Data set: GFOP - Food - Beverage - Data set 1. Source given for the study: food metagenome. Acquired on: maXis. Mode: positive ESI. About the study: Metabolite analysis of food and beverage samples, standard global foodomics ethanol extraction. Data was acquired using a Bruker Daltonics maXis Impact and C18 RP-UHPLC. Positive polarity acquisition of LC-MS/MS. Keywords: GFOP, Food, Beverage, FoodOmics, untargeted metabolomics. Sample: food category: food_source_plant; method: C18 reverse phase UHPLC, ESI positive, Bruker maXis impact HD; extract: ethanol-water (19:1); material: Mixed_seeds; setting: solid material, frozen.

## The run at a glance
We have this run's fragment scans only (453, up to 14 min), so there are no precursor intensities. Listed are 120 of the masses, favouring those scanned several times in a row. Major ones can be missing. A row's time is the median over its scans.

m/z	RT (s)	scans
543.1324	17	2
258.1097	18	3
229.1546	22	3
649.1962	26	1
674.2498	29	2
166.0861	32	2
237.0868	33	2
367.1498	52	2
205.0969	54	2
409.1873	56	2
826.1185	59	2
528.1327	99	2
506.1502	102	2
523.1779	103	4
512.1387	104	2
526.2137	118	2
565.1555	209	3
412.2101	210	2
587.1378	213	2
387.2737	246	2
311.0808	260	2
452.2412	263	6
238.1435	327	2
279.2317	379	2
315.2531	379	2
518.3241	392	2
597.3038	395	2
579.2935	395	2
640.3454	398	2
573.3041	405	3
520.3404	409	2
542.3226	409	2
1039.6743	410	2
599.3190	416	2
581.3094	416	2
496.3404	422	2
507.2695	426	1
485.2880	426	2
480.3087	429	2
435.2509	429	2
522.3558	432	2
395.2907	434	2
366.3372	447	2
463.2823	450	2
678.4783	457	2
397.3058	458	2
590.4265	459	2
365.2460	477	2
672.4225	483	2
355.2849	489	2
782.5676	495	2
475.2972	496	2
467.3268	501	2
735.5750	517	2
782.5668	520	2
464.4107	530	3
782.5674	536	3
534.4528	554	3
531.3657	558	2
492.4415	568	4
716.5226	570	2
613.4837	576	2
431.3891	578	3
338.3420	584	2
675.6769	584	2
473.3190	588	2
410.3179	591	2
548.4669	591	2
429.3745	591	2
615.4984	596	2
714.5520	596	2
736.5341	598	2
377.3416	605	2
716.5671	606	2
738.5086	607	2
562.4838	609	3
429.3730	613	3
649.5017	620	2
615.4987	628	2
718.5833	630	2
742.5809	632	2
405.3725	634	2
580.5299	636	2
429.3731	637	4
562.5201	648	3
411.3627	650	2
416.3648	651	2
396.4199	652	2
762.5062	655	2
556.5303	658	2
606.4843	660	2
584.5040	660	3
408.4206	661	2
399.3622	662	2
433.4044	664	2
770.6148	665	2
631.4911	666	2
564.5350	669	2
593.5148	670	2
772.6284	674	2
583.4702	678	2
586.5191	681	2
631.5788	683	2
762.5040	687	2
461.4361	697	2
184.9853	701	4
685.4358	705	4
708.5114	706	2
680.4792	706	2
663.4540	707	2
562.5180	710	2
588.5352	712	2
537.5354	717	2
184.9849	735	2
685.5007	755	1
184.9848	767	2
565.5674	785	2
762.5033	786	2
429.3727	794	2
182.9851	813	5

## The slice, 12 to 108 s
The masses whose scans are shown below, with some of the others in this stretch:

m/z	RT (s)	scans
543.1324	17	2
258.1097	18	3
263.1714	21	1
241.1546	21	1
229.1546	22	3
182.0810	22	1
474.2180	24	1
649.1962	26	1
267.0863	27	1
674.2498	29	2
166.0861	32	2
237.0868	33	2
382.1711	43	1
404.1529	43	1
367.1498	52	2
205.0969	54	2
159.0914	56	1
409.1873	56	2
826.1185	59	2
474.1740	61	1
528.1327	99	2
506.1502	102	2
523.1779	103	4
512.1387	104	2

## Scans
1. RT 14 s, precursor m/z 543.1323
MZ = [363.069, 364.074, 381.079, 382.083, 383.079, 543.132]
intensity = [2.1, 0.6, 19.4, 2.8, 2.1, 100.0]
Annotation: Best ion formula, uncertain: C21H28NaO15+. Estimated probability 0.66.
Fragment ions: 363.069 = C15H16NaO9+ loss of C6H12O6; 381.079 = C15H18NaO10+ loss of C6H10O5; 383.079 = C11H20NaO13+ loss of C10H8O2; 543.132 = C21H28NaO15+ precursor

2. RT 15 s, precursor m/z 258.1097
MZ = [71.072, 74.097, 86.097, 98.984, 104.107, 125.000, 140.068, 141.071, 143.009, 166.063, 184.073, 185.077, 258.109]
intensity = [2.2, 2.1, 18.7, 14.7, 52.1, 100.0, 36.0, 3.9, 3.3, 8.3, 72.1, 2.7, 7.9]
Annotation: Putatively Glycero-3-phosphocholine (C8H20NO6P, [M+H]+): C[N+](C)(C)CCOP(=O)([O-])OCC(O)CO. Class: Lipids and lipid-like molecules > Glycerophospholipids.
Fragment ions: 86.097 = C5H12N+ loss of C3H9O6P; 98.984 = H4O4P+ loss of C8H17NO2; 104.107 = C5H14NO+ choline; 125.000 = C2H6O4P+ loss of C6H15NO2; 166.063 = C5H13NO3P+ (*P(=O)([O-])OCC[N+](C)(C)C); 184.073 = C5H15NO4P+ phosphocholine head group; 258.109 = C8H21NO6P+ precursor

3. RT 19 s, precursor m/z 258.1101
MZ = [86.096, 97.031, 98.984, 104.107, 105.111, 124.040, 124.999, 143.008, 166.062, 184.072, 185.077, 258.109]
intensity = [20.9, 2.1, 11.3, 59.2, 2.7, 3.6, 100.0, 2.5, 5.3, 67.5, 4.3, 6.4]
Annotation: Neutral formula C8H20NO6P ([M+H]+); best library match Glycero-3-phosphocholine, SMILES C[N+](C)(C)CCOP(=O)([O-])OCC(O)CO. Class: Lipids and lipid-like molecules / Glycerophospholipids.
Fragment ions: 86.096 = C5H12N+ loss of C3H9O6P; 98.984 = H4O4P+ loss of C8H17NO2; 104.107 = C5H14NO+ choline; 124.999 = C2H6O4P+ loss of C6H15NO2; 166.062 = C5H13NO3P+ (*P(=O)([O-])OCC[N+](C)(C)C); 184.072 = C5H15NO4P+ phosphocholine head group; 258.109 = C8H21NO6P+ precursor

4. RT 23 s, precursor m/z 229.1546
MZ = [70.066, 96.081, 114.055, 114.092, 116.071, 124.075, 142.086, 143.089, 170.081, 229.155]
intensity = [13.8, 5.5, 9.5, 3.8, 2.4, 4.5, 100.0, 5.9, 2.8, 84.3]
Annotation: [M]+ of C11H21N2O3; best candidate, uncertain: Tmap, CC(C(=O)N1CCCC1C(=O)[O-])[N+](C)(C)C. Estimated probability 0.69.
Fragment ions: 96.081 = C6H10N+ loss of C5H11NO3; 114.055 = C5H8NO2+ loss of C6H13NO; 124.075 = C7H10NO+ loss of C4H11NO2; 142.086 = C7H12NO2+ loss of C4H9NO; 229.155 = C11H21N2O3+ precursor
Possible structures (probability): Tmap, CC(C(=O)N1CCCC1C(=O)[O-])[N+](C)(C)C as [M]+, p=0.69; C[N+](C)(C)CCC(=O)N1CCCC1C(=O)O as [M]+ (in silico), p=0.03; something else, p=0.28

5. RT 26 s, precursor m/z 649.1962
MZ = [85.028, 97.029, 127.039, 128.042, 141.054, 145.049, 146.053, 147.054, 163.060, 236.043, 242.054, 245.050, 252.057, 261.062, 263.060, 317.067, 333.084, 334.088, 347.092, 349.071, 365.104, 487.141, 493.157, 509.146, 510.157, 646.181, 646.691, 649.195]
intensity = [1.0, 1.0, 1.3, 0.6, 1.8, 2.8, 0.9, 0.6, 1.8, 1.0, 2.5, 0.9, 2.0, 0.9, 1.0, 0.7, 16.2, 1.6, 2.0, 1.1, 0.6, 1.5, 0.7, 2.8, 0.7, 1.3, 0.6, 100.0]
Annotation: The ion is C25H38NaO18+.

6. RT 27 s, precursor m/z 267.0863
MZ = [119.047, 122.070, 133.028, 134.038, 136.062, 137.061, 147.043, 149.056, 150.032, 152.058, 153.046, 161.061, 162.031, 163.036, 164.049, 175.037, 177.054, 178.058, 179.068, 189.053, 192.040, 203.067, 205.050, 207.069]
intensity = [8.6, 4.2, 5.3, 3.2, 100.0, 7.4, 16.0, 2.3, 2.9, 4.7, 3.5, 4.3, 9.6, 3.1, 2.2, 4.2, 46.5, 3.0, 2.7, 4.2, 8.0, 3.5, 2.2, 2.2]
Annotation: The ion is C13H15O6+. This scan alone may not settle the call. Much of the strong signal is not assigned to this ion.

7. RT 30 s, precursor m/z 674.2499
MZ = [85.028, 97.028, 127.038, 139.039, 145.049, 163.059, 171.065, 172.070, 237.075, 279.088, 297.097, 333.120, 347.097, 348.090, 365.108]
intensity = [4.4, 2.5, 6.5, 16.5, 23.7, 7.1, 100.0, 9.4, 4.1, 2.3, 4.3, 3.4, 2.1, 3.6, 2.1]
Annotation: C26H44NO19+; most likely C26H40O19 as [M+NH4]+. No structure assigned. Estimated probability 0.99.
Fragment ions: 85.028 = C4H5O2+; 127.038 = C6H7O3+; 139.039 = C7H7O3+; 145.049 = C6H9O4+; 171.065 = C8H11O4+; 237.075 = C12H13O5+; 297.097 = C14H17O7+

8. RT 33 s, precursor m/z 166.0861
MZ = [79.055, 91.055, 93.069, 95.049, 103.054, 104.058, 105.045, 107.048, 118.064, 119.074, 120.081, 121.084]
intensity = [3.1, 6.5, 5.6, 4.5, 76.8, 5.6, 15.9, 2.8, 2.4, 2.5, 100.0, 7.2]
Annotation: [M+H]+ of Phenylalanine (C9H11NO2); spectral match. NC(Cc1ccccc1)C(=O)O. Compound class: Carboxylic acids and derivatives.
Fragment ions: 79.055 = C6H7+ (*c1ccccc1); 91.055 = C7H7+ benzyl/tropylium; 93.069 = C7H9+ (*Cc1ccccc1); 95.049 = C6H7O+ loss of C3H5NO; 103.054 = C8H7+ loss of CH5NO2; 120.081 = C8H10N+ phenylalanine immonium

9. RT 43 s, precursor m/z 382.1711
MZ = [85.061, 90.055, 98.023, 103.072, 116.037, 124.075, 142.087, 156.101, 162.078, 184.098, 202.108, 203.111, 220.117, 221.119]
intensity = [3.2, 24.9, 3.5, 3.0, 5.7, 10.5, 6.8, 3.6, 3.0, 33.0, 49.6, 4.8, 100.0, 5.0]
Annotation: [M+H]+ of C15H27NO10; a weak lead is CC(C)(COC1OC(CO)C(O)C(O)C1O)C(O)C(=O)NCCC(=O)O or something close to it. Estimated probability 0.62. Likely class: Fatty Acyls. This scan alone may not settle the call.
Fragment ions: 90.055 = C3H8NO2+; 202.108 = C9H16NO4+ loss of C6H12O6; 220.117 = C9H18NO5+ loss of C6H10O5
Possible structures for C15H27NO10 [M+H]+ (probability): CC(C)(COC1OC(CO)C(O)C(O)C1O)C(O)C(=O)NCCC(=O)O, p=0.21; something else, p=0.79

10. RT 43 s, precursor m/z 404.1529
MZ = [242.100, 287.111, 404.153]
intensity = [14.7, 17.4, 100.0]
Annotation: Elutes with scan 9, and the two masses fit one molecule, C15H27NO10, as [M+H]+ there and [M+Na]+ here. So this ion is probably C15H27NNaO10+.
Fragment ions: 242.100 = C9H17NNaO5+ loss of C6H10O5; 404.153 = C15H27NNaO10+ precursor

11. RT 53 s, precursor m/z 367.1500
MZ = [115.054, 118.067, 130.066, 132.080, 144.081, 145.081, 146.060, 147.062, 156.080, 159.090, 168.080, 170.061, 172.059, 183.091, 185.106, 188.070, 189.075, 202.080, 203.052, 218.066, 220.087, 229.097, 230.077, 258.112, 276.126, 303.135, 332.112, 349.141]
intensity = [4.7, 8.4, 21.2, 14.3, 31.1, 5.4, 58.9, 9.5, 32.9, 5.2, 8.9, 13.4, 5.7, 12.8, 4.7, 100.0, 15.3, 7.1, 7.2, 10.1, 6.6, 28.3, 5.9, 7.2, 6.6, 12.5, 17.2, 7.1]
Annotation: Level 3: C17H22N2O7 | [M+H]+ | 1-beta-D-Glucopyranosyl-L-tryptophan or isomer | NC(Cc1cn(C2OC(CO)C(O)C(O)C2O)c2ccccc12)C(=O)O. (Nucleosides, nucleotides, and analogues > Nucleoside and nucleotide analogues).
Fragment ions: 130.066 = C9H8N+; 132.080 = C9H10N+; 144.081 = C10H10N+; 146.060 = C9H8NO+; 156.080 = C11H10N+; 168.080 = C12H10N+ loss of C5H13NO7; 170.061 = C11H8NO+ loss of C6H15NO6; 183.091 = C12H11N2+ loss of C5H12O7; 188.070 = C11H10NO2+ loss of C6H13NO5; 218.066 = C8H12NO6+ loss of C9H11NO; 229.097 = C13H13N2O2+ loss of C4H10O5; 258.112 = C15H16NO3+ loss of C2H7NO4; 303.135 = C16H19N2O4+ loss of CH2O2 + H2O; 332.112 = C17H18NO6+ loss of H2O + NH3

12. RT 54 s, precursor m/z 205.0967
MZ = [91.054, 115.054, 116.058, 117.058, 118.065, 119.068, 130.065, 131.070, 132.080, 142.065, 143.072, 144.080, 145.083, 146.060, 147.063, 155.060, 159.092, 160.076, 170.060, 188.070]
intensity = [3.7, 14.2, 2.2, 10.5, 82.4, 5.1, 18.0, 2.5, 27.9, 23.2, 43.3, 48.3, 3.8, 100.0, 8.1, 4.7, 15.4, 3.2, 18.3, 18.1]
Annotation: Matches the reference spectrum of Tryptophan. Formula C11H12N2O2, ion [M+H]+, structure NC(Cc1c[nH]c2ccccc12)C(=O)O. Isomers are not excluded. Compound class: Indoles and derivatives.
Fragment ions: 91.054 = C7H7+ loss of C4H6N2O2; 115.054 = C9H7+ loss of C2H6N2O2; 118.065 = C8H8N+ (*c1c[nH]c2ccccc12); 130.065 = C9H8N+ indolylmethyl (quinolinium); 132.080 = C9H10N+ (*Cc1c[nH]c2ccccc12); 142.065 = C10H8N+ loss of CH5NO2; 143.072 = C10H9N+•; 144.080 = C10H10N+ loss of CH3NO2; 146.060 = C9H8NO+ loss of C2H5NO; 159.092 = C10H11N2+ tryptophan immonium; 170.060 = C11H8NO+ loss of H2O + NH3; 188.070 = C11H10NO2+ loss of NH3

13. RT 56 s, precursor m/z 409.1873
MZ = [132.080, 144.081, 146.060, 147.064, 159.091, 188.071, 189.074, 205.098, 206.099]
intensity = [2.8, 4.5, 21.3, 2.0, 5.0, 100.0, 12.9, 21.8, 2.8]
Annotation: Elutes with scan 12, and the two masses fit one molecule, C11H12N2O2, as [M+H]+ there and [2M+H]+ here. That would make the ion C22H25N4O4+.
Fragment ions: 144.081 = C10H10N+; 146.060 = C9H8NO+; 159.091 = C10H11N2+; 188.071 = C11H10NO2+; 205.098 = C11H13N2O2+

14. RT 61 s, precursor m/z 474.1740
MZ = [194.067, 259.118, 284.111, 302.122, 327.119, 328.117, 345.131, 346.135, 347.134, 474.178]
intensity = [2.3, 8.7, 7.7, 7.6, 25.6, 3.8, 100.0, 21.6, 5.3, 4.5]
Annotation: Likely Folinic acid, Nc1nc(=O)c2c([nH]1)NCC(CNc1ccc(C(=O)NC(CCC(=O)O)C(=O)O)cc1)N2C=O (C20H23N7O7, [M+H]+). Estimated probability 0.74. Likely class: Carboxylic acids and derivatives.
Fragment ions: 345.131 = C15H17N6O4+ loss of C5H7NO3; 474.178 = C20H24N7O7+ precursor
Possible structures for C20H23N7O7 [M+H]+ (probability): Folinic acid, Nc1nc(=O)c2c([nH]1)NCC(CNc1ccc(C(=O)NC(CCC(=O)O)C(=O)O)cc1)N2C=O, p=0.74; CN1C(=O)c2nc(N)nc(=O)n2CC1CNc1ccc(C(=O)NC(CCC(=O)O)C(=O)O)cc1, p=0.05; 10-Formyltetrahydrofolate, Nc1nc2c(c(=O)[nH]1)NC(CN(C=O)c1ccc(C(=O)NC(CCC(=O)O)C(=O)O)cc1)CN2, p=0.03; something else, p=0.18

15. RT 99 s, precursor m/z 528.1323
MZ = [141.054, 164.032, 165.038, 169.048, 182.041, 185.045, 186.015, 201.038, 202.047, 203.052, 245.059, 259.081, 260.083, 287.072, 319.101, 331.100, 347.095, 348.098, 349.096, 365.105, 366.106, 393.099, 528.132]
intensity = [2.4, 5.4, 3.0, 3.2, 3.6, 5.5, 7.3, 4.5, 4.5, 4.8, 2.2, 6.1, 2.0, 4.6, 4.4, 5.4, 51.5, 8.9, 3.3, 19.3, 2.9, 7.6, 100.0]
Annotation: C20H27NNaO14+; most likely C20H27NO14 as [M+Na]+. No structure assigned. Estimated probability 0.92. Likely class: Benzoxazines.
Fragment ions: 141.054 = C7H9O3+; 164.032 = C6H7NNaO3+; 165.038 = C5H9O6+; 182.041 = C6H9NNaO4+; 185.045 = C8H9O5+; 186.015 = C8H5NNaO3+; 201.038 = C8H9O6+; 202.047 = C9H9NNaO3+; 203.052 = C6H12NaO6+; 245.059 = C17H9O2+; 259.081 = C11H15O7+; 319.101 = C13H19O9+; 331.100 = C12H20NaO9+ loss of C8H7NO5; 347.095 = C12H20NaO10+ loss of C8H7NO4; 349.096 = C10H21O13+ loss of C10H6NNaO; 365.105 = C12H22NaO11+ loss of C8H5NO3; 393.099 = C13H22NaO12+ loss of C7H5NO2; 528.132 = C20H27NNaO14+ precursor
Possible structures for C20H27NO14 [M+Na]+ (probability): DIBOA + O-Hex-Hex, O=C1C(OC2OC(CO)C(OC3OC(CO)C(O)C(O)C3O)C(O)C2O)Oc2ccccc2N1O, p=0.20; O=C1C(OC2OC(COC3OC(CO)C(O)C(O)C3O)C(O)C(O)C2O)Oc2ccccc2N1O (in silico), p=0.08; something else, p=0.72

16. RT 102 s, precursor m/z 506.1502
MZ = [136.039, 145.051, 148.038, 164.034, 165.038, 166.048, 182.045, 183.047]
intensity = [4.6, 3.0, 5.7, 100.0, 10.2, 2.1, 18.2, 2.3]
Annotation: Elutes with scan 15, and the two masses fit one molecule, C20H27NO14, as [M+Na]+ there and [M+H]+ here. Likely DIBOA + O-Hex-Hex, O=C1C(OC2OC(CO)C(OC3OC(CO)C(O)C(O)C3O)C(O)C2O)Oc2ccccc2N1O or a close isomer (C20H27NO14, [M+H]+). Estimated probability 0.90. Likely class: Benzoxazines.
Fragment ions: 136.039 = C7H6NO2+; 164.034 = C8H6NO3+; 182.045 = C8H8NO4+
Possible structures for C20H27NO14 [M+H]+ (probability): DIBOA + O-Hex-Hex, O=C1C(OC2OC(CO)C(OC3OC(CO)C(O)C(O)C3O)C(O)C2O)Oc2ccccc2N1O, p=0.18; O=C1C(OC2OC(COC3OC(CO)C(O)C(O)C3O)C(O)C(O)C2O)Oc2ccccc2N1O (in silico), p=0.04; something else, p=0.78

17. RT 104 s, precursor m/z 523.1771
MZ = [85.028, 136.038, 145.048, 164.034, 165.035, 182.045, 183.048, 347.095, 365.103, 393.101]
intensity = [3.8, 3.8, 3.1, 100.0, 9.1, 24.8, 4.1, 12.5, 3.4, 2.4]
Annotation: Elutes with scan 16, and together they fit one molecule, C20H27NO14, as [M+H]+ there and [M+NH4]+ here. Likely DIBOA + O-Hex-Hex, O=C1C(OC2OC(CO)C(OC3OC(CO)C(O)C(O)C3O)C(O)C2O)Oc2ccccc2N1O or a close isomer (C20H27NO14, [M+NH4]+). Estimated probability 0.89. Likely class: Benzoxazines.
Fragment ions: 164.034 = C8H6NO3+; 182.045 = C8H8NO4+; 347.095 = C9H19N2O12+ loss of C11H12O2
Possible structures for C20H27NO14 [M+NH4]+ (probability): DIBOA + O-Hex-Hex, O=C1C(OC2OC(CO)C(OC3OC(CO)C(O)C(O)C3O)C(O)C2O)Oc2ccccc2N1O, p=0.36; O=C1C(OC2OC(COC3OC(CO)C(O)C(O)C3O)C(O)C(O)C2O)Oc2ccccc2N1O (in silico), p=0.03; something else, p=0.61

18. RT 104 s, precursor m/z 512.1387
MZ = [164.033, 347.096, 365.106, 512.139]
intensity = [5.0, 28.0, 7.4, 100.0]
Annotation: Best ion formula, uncertain: C20H27NNaO13+. Estimated probability 0.64.
Fragment ions: 365.106 = C12H22NaO11+ loss of C8H5NO2; 512.139 = C20H27NNaO13+ precursor

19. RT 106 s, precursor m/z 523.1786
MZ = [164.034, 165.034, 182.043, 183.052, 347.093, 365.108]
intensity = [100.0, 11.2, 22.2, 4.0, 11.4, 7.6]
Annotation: Comes out with scan 16, and together they fit one molecule, C20H27NO14, as [M+H]+ there and [M+NH4]+ here. Likely DIBOA + O-Hex-Hex, O=C1C(OC2OC(CO)C(OC3OC(CO)C(O)C(O)C3O)C(O)C2O)Oc2ccccc2N1O or a close isomer (C20H27NO14, [M+NH4]+). Estimated probability 0.74. Likely class: Benzoxazines.
Fragment ions: 164.034 = C8H6NO3+; 347.093 = C9H19N2O12+ loss of C11H12O2; 365.108 = C14H21O11+ loss of C6H10N2O3
Possible structures for C20H27NO14 [M+NH4]+ (probability): DIBOA + O-Hex-Hex, O=C1C(OC2OC(CO)C(OC3OC(CO)C(O)C(O)C3O)C(O)C2O)Oc2ccccc2N1O, p=0.22; O=C1C(OC2OC(CO)C(O)C(OC3OC(CO)C(O)C(O)C3O)C2O)Oc2ccccc2N1O (in silico), p=0.04; something else, p=0.74

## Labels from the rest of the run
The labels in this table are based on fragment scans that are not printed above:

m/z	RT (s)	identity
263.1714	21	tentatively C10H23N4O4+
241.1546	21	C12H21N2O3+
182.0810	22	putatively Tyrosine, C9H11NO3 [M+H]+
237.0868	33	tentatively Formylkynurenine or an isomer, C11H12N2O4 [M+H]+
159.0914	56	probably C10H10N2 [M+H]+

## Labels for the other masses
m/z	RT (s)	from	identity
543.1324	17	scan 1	tentatively C21H28NaO15+
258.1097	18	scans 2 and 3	putatively Glycero-3-phosphocholine, C8H20NO6P [M+H]+
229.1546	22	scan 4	tentatively Tmap, C11H21N2O3 [M]+
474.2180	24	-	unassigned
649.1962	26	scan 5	probably C25H38NaO18+
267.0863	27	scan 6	probably C13H15O6+ (the spectrum may be mixed)
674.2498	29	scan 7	probably C26H40O19 [M+NH4]+
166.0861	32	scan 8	putatively Phenylalanine, C9H11NO2 [M+H]+
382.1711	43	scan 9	tentatively CC(C)(COC1OC(CO)C(O)C(O)C1O)C(O)C(=O)NCCC(=O)O or an isomer, C15H27NO10 [M+H]+
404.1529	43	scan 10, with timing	probably [M+Na]+ of the molecule that gives 382.1711 (C15H27NO10)
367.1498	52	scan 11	tentatively 1-beta-D-Glucopyranosyl-L-tryptophan or an isomer, C17H22N2O7 [M+H]+
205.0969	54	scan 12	putatively Tryptophan, C11H12N2O2 [M+H]+
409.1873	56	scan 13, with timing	probably [2M+H]+ of the molecule that gives 205.0969 (putatively Tryptophan)
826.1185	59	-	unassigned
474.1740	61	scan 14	likely Folinic acid, C20H23N7O7 [M+H]+
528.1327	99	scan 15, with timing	probably [M+Na]+ of the molecule that gives 506.1502 (likely DIBOA + O-Hex-Hex or an isomer)
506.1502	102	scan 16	likely DIBOA + O-Hex-Hex or an isomer, C20H27NO14 [M+H]+
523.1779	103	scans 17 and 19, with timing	probably [M+NH4]+ of the molecule that gives 506.1502 (likely DIBOA + O-Hex-Hex or an isomer)
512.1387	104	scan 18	tentatively C20H27NNaO13+

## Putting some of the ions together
- At 43 s, 2 masses probably come from one molecule, tentatively CC(C)(COC1OC(CO)C(O)C(O)C1O)C(O)C(=O)NCCC(=O)O or an isomer (C15H27NO10): 382.1711 [M+H]+ and 404.1529 [M+Na]+.
- At 54 s, 2 masses probably come from one molecule, putatively Tryptophan (C11H12N2O2): 205.0969 [M+H]+ and 409.1873 [2M+H]+.
- At 102 s, 3 masses probably come from one molecule, likely DIBOA + O-Hex-Hex or an isomer (C20H27NO14): 506.1502 [M+H]+, 528.1327 [M+Na]+ and 523.1779 [M+NH4]+.